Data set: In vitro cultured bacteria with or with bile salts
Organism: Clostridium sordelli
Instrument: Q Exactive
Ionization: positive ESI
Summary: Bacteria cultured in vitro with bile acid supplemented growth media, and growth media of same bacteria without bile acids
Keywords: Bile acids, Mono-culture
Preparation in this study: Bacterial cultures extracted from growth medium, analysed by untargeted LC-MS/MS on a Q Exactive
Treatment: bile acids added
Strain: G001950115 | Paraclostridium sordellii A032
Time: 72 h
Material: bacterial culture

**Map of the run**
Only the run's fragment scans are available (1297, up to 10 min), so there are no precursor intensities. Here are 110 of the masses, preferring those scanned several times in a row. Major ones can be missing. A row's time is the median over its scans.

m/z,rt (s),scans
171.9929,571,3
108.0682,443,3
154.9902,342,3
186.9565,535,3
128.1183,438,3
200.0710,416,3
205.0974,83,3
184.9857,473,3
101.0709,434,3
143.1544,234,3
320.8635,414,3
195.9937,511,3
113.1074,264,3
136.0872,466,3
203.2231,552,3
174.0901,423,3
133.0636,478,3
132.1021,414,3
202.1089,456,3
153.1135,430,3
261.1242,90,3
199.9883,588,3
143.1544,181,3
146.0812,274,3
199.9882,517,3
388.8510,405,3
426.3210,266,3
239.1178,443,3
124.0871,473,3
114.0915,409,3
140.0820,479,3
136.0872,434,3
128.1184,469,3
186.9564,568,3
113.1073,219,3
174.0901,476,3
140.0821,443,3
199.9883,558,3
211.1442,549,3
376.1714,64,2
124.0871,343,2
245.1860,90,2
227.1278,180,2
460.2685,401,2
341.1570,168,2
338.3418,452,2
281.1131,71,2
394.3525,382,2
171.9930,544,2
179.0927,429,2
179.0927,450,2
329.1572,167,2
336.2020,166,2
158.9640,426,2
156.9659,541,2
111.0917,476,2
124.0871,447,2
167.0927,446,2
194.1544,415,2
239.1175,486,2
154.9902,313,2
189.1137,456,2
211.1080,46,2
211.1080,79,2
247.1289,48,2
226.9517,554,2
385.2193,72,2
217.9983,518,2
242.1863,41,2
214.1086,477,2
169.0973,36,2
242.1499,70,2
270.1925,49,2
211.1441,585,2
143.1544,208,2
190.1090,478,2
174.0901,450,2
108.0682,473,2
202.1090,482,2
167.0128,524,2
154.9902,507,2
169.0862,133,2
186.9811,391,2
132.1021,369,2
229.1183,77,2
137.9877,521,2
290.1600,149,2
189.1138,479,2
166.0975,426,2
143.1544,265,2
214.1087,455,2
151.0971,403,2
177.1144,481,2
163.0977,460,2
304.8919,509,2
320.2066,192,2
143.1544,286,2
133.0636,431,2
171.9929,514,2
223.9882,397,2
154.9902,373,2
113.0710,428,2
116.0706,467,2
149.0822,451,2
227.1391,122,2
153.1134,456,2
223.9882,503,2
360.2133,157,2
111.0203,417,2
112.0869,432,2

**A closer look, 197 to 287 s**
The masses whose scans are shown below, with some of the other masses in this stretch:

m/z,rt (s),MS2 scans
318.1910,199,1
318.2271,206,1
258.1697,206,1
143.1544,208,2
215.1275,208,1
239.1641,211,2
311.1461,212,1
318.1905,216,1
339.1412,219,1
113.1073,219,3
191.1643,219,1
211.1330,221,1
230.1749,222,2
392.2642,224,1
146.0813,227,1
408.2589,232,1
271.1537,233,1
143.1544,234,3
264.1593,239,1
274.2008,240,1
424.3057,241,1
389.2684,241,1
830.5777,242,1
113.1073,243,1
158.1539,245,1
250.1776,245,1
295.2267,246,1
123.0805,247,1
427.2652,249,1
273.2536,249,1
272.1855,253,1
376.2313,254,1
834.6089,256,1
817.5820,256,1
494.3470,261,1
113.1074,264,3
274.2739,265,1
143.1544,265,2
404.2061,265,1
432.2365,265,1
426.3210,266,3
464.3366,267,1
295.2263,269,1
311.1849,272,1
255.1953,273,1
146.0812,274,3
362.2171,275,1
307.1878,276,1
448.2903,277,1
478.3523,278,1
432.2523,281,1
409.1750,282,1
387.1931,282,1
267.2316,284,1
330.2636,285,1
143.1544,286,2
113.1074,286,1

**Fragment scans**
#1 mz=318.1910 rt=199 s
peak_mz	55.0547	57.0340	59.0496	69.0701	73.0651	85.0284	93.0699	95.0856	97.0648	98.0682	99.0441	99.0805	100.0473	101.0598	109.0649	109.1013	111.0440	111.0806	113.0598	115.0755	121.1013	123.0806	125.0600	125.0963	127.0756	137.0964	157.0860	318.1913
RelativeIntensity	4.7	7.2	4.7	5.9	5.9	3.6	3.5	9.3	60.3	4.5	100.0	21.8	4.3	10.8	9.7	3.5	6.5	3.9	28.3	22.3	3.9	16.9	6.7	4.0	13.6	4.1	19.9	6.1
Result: Assigned product ions: 157.0860 C8H13O3+, 115.0755 C6H11O2+, 113.0598 C6H9O2+, 99.0805 C6H11O+, 99.0441 C5H7O2+, 97.0648 C6H9O+. Likely formula C15H24O6 ([M+NH4]+, ion C15H28NO6+). Confidence 0.87.
Chance of each structure for C15H24O6 [M+NH4]+:
  CC=COC1C(C2COC(C)(C)O2)OC2OC(C)(C)OC21, p=0.11
  none of these, p=0.89

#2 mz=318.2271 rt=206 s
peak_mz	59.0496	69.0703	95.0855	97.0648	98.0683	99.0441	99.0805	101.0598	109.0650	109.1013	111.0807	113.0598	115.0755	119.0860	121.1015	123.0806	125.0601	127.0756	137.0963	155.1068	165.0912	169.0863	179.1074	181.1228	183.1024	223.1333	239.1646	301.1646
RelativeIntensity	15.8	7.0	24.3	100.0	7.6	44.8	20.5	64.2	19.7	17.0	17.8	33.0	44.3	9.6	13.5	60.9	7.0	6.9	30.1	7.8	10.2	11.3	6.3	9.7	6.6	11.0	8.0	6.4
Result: Assigned ions: 101.0598 C5H9O2+, 97.0648 C6H9O+. Likely formula C16H28O5 ([M+NH4]+, ion C16H32NO5+). Confidence 0.85.

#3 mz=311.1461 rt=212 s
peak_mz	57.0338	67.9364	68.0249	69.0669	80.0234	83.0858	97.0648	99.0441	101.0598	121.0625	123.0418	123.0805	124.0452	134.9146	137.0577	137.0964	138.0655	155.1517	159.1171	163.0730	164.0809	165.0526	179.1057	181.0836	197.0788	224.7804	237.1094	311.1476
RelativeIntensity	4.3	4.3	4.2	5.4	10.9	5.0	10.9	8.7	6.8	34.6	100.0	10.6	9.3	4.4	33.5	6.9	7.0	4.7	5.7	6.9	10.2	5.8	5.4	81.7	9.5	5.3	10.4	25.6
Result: Ion formula probably C14H24NaO6+. Another ion of the same compound would help confirm this. Confidence 0.72.

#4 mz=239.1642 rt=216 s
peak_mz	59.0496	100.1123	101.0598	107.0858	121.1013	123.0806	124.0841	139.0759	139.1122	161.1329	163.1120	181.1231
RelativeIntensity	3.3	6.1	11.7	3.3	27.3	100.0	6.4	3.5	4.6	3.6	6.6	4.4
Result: Likely formula C14H22O3 ([M+H]+, ion C14H23O3+). Confidence 0.84.

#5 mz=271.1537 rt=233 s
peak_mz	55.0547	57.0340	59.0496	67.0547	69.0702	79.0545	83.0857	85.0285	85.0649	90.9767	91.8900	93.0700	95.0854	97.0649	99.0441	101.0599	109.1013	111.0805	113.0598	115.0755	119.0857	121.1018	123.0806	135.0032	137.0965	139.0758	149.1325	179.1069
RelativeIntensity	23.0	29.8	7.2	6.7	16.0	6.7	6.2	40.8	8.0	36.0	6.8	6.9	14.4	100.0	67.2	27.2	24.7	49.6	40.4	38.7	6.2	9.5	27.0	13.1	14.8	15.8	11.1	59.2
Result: Mass differences fit C6H10O5 to 109.1013. Fragments: 99.0441 C5H7O2+, 97.0649 C6H9O+. Likely formula C14H22O5 ([M+H]+, ion C14H23O5+). Confidence 0.85.

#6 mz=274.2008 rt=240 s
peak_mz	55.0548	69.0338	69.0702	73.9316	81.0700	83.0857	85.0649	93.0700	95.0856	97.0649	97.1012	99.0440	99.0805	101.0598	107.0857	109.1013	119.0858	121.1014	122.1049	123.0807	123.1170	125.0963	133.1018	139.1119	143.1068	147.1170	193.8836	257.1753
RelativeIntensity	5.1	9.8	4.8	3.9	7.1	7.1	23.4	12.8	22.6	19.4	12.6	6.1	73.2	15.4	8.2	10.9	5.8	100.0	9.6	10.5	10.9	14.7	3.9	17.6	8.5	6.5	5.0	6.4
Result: Likely formula C14H24O4 ([M+NH4]+, ion C14H28NO4+). Confidence 0.85.

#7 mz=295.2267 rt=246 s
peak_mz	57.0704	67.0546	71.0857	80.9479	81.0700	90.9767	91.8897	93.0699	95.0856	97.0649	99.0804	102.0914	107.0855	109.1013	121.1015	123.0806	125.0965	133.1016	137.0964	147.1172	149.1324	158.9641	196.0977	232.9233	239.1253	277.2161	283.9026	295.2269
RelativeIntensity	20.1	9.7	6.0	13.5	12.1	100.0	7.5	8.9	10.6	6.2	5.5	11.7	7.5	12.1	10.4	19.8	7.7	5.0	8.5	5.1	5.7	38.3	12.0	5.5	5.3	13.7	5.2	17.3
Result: Mass differences fit H2O to 277.2161. Peaks explained: 277.2161 C18H29O2+, 123.0806 C8H11O+, 81.0700 C6H9+, 57.0704 C4H9+. Ion formula C18H31O3+; adduct and structure open. Much of the strong signal is not assigned to this ion.

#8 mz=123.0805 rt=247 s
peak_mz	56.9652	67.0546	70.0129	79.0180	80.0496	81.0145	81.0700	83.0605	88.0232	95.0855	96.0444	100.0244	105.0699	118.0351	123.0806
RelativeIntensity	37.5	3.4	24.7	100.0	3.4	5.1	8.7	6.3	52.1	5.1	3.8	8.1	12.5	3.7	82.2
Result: Mass differences fit H2O to 105.0699. Likely formula C8H10O ([M+H]+, ion C8H11O+).

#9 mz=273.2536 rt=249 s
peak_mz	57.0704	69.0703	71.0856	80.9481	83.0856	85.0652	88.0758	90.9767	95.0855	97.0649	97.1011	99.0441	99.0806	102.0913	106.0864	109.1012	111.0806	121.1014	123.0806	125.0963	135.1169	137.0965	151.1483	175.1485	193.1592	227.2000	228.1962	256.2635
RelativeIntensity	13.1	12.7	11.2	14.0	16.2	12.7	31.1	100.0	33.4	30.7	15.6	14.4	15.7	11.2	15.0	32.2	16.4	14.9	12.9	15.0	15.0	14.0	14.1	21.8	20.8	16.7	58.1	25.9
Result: Mass differences fit C2H7N to 228.1962. Small ions: 109.1012 C8H13+, 99.0806 C6H11O+, 95.0855 C7H11+, 88.0758 C4H10NO+, 83.0856 C6H11+. Formula: undetermined. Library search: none.

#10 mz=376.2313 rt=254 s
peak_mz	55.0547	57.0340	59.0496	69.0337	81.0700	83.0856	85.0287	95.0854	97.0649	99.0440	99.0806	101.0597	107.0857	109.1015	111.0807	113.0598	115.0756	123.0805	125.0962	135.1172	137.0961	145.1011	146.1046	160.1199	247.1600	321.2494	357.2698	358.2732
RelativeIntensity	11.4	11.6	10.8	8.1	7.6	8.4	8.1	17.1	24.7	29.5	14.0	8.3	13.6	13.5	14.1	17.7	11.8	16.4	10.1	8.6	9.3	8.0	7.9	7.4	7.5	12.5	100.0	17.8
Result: Small ions: 123.0805 C8H11O+, 113.0598 C6H9O2+, 111.0807 C7H11O+, 97.0649 C6H9O+, 95.0854 C7H11+. Formula: undetermined. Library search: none.

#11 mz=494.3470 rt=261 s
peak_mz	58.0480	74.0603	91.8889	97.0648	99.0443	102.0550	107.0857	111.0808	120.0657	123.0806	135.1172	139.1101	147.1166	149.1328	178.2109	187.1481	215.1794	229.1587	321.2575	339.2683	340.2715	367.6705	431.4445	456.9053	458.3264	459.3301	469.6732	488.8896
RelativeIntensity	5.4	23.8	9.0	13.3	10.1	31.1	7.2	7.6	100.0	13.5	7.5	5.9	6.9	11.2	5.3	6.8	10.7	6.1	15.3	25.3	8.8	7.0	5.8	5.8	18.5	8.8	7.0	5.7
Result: Likely formula C28H47NO6 ([M+H]+, ion C28H48NO6+). Confidence 0.94.
Chance of each structure for C28H47NO6 [M+H]+:
  CC(O)C(NC(=O)CCC(C)C1CCC2C3C(O)CC4CCCCC4(C)C3CC(O)C12C)C(=O)O (in silico), p=0.06
  Thr-DCA, CC(O)C(NC(=O)CCC(C)C1CCC2C3CCC4CC(O)CCC4(C)C3CC(O)C12C)C(=O)O, p=0.06
  none of these, p=0.88

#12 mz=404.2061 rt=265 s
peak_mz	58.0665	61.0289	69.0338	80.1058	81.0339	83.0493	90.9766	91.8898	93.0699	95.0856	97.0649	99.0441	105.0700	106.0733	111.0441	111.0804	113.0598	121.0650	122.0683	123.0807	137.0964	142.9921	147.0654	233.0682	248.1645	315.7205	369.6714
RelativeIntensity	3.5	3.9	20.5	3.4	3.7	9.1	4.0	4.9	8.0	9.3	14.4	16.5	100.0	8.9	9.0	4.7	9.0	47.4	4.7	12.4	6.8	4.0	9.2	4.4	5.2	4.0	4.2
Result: Likely formula C22H26O6 ([M+NH4]+, ion C22H30NO6+). Confidence 0.92.
Chance of each structure for C22H26O6 [M+NH4]+:
  Cc1ccc(C2OC3COC(c4ccc(C)cc4)OC3C(C(O)CO)O2)cc1, p=0.47
  Cc1ccc(C2OCC(C(O)C(O)C3COC(c4ccc(C)cc4)O3)O2)cc1, p=0.09
  Cc1ccccc1C1OC2COC(c3ccccc3C)OC2C(C(O)CO)O1, p=0.04
  Cc1ccc(C2OCC(C3OC(c4ccc(C)cc4)OC3C(O)CO)O2)cc1, p=0.03
  none of these, p=0.37

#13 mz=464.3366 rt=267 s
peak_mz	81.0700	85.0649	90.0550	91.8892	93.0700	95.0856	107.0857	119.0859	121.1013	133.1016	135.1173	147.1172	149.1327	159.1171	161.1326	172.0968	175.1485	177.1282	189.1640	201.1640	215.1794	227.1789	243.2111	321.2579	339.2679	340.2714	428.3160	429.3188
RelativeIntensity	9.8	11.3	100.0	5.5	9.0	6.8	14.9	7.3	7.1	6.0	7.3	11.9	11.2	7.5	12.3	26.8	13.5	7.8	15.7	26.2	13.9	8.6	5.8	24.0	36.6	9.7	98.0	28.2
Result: Mass differences fit 2 H2O to 428.3160. Likely Ala-DCA, CC(NC(=O)CCC(C)C1CCC2C3CCC4CC(O)CCC4(C)C3CC(O)C12C)C(=O)O or a close isomer (C27H45NO5, [M+H]+). Confidence 0.87.

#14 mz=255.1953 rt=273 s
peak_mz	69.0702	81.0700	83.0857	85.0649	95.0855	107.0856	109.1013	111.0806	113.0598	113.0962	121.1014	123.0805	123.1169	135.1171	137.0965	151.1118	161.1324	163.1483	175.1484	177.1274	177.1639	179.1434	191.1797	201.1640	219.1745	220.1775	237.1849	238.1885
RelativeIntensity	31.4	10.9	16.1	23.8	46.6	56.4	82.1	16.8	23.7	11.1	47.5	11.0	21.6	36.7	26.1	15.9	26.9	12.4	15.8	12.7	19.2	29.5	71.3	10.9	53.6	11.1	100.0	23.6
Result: Peaks explained: 237.1849 C15H25O2+, 191.1797 C14H23+, 109.1013 C8H13+, 107.0856 C8H11+. Ion formula C15H27O3+; adduct and structure open. Confidence 1.00.

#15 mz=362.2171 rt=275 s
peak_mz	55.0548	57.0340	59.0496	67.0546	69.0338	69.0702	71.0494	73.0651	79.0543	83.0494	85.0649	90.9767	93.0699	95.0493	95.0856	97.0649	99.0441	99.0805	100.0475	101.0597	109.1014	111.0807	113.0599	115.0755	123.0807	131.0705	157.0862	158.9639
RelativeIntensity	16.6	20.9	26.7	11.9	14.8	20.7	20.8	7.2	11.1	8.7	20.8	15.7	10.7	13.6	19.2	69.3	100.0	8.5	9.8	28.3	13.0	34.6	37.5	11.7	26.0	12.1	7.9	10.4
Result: Peaks explained: 99.0441 C5H7O2+, 97.0649 C6H9O+. Likely formula C17H28O7 ([M+NH4]+, ion C17H32NO7+). Confidence 0.82.

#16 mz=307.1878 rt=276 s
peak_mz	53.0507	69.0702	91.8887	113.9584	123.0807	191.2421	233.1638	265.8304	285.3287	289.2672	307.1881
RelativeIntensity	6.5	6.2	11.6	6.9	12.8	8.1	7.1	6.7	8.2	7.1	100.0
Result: Ion formula probably C16H28NaO4+. Another ion of the same compound would help confirm this.

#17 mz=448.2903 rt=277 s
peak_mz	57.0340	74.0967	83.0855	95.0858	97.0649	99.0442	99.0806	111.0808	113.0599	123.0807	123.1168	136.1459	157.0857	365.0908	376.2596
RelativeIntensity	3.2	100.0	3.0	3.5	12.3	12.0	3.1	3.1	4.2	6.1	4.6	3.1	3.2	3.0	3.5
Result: Ion formula probably C22H42NO8+. Confidence 0.59.

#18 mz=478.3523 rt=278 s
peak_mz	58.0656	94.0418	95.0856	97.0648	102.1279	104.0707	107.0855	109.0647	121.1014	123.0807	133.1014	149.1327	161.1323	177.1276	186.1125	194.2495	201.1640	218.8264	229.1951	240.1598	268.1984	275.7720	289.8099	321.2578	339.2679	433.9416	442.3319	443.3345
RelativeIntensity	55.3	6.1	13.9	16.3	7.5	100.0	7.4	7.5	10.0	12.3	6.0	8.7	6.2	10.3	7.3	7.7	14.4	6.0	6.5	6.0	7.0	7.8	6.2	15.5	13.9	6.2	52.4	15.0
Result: Assigned ions: 104.0707 C4H10NO2+, 58.0656 C3H8N+. Likely formula C28H47NO5 ([M+H]+, ion C28H48NO5+). Confidence 0.81.
Chance of each structure for C28H47NO5 [M+H]+:
  CCC(NC(=O)CCC(C)C1CCC2C3C(O)CC4CC(O)CCC4(C)C3CCC12C)C(=O)O (in silico), p=0.04
  CCOC(=O)CNC(=O)CCC(C)C1CCC2C3CCC4CC(O)CCC4(C)C3CC(O)C12C, p=0.03
  CCOC(=O)CNC(=O)CCC(C)C1CCC2C3C(O)CC4CC(O)CCC4(C)C3CCC12C, p=0.03
  CCC(NC(=O)CCC(C)C1CCC2C3CC(O)C4CC(O)CCC4(C)C3CCC12C)C(=O)O (in silico), p=0.03
  none of these, p=0.87

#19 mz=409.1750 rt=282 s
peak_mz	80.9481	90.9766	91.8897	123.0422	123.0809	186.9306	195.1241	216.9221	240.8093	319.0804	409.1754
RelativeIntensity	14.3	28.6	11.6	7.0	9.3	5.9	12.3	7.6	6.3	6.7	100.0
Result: Ion formula probably C21H26N2NaO5+. Another ion of the same compound would help confirm this.

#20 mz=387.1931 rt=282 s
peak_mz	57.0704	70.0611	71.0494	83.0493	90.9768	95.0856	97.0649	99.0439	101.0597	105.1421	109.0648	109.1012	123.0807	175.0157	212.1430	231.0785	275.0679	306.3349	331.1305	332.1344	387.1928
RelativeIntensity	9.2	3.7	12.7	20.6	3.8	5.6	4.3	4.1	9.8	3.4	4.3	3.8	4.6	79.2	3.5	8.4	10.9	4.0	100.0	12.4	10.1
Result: Mass differences fit C4H8 to 331.1305. Assigned product ions: 331.1305 C17H19N2O5+, 83.0493 C5H7O+, 71.0494 C4H7O+. Ion formula probably C21H27N2O5+. Confidence 0.75.

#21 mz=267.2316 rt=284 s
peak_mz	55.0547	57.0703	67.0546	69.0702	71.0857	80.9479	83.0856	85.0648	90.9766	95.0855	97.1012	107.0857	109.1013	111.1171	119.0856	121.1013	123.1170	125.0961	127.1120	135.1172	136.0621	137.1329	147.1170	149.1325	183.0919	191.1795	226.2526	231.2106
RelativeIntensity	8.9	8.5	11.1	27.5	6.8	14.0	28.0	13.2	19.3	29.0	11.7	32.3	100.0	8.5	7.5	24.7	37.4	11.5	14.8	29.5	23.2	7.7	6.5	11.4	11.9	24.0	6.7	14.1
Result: Likely formula C17H30O2 ([M+H]+, ion C17H31O2+). Confidence 0.78.

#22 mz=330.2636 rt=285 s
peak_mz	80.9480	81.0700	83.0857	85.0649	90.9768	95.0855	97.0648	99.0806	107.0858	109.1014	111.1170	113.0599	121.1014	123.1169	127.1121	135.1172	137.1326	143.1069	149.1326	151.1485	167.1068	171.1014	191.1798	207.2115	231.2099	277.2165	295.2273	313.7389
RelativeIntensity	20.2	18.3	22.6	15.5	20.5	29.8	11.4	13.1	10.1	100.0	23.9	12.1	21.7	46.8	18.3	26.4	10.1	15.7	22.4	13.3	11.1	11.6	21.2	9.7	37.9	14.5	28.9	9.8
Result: Assigned product ions: 123.1169 C9H15+, 109.1014 C8H13+. Likely formula C18H32O4 ([M+NH4]+, ion C18H36NO4+). Confidence 0.94.

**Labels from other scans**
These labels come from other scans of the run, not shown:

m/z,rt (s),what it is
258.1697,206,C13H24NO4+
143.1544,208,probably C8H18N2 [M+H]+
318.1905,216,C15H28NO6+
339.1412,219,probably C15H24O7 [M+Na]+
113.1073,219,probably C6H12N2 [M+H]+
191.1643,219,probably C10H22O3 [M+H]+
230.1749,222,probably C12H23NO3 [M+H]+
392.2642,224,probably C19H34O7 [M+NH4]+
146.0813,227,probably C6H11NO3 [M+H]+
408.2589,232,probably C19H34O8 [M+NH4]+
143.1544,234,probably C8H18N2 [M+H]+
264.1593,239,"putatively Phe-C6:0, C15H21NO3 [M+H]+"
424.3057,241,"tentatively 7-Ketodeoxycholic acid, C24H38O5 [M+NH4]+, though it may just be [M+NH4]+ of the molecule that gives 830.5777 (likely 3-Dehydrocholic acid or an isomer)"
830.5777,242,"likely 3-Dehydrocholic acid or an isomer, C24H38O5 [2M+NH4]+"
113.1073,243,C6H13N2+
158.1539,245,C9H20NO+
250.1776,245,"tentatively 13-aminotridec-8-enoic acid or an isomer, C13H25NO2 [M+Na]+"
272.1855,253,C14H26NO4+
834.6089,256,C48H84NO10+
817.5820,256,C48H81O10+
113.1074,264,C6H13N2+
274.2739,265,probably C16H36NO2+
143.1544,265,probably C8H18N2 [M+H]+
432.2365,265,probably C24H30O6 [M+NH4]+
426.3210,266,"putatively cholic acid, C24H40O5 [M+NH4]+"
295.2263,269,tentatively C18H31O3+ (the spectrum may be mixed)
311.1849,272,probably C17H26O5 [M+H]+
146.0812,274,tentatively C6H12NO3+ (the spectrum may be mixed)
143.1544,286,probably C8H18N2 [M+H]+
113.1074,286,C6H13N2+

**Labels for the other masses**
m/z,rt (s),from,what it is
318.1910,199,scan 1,probably C15H24O6 [M+NH4]+
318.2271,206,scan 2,probably C16H28O5 [M+NH4]+
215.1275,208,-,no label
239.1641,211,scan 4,probably C14H22O3 [M+H]+
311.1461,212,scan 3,tentatively C14H24NaO6+
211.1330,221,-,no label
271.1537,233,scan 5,probably C14H22O5 [M+H]+
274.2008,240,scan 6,probably C14H24O4 [M+NH4]+
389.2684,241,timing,probably [M+H-H2O]+ of the molecule that gives 830.5777 (likely 3-Dehydrocholic acid or an isomer)
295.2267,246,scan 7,probably C18H31O3+ (the spectrum may be mixed)
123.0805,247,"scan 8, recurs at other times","probably C8H10O [M+H]+ (perhaps background, or a peak's tail)"
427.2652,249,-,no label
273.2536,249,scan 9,no label
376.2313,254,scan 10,no label
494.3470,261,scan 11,probably C28H47NO6 [M+H]+
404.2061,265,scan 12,probably C22H26O6 [M+NH4]+
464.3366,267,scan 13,"likely Ala-DCA or an isomer, C27H45NO5 [M+H]+"
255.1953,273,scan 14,C15H27O3+
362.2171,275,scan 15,probably C17H28O7 [M+NH4]+
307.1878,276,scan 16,tentatively C16H28NaO4+
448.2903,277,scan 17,tentatively C22H42NO8+
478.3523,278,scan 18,probably C28H47NO5 [M+H]+
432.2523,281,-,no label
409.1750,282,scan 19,tentatively C21H26N2NaO5+
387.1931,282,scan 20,tentatively C21H27N2O5+
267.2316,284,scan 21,probably C17H30O2 [M+H]+
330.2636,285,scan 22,probably C18H32O4 [M+NH4]+

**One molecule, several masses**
- At 242 s, 2 masses probably come from one molecule, likely 3-Dehydrocholic acid or an isomer (C24H38O5): 830.5777 [2M+NH4]+ and 389.2684 [M+H-H2O]+.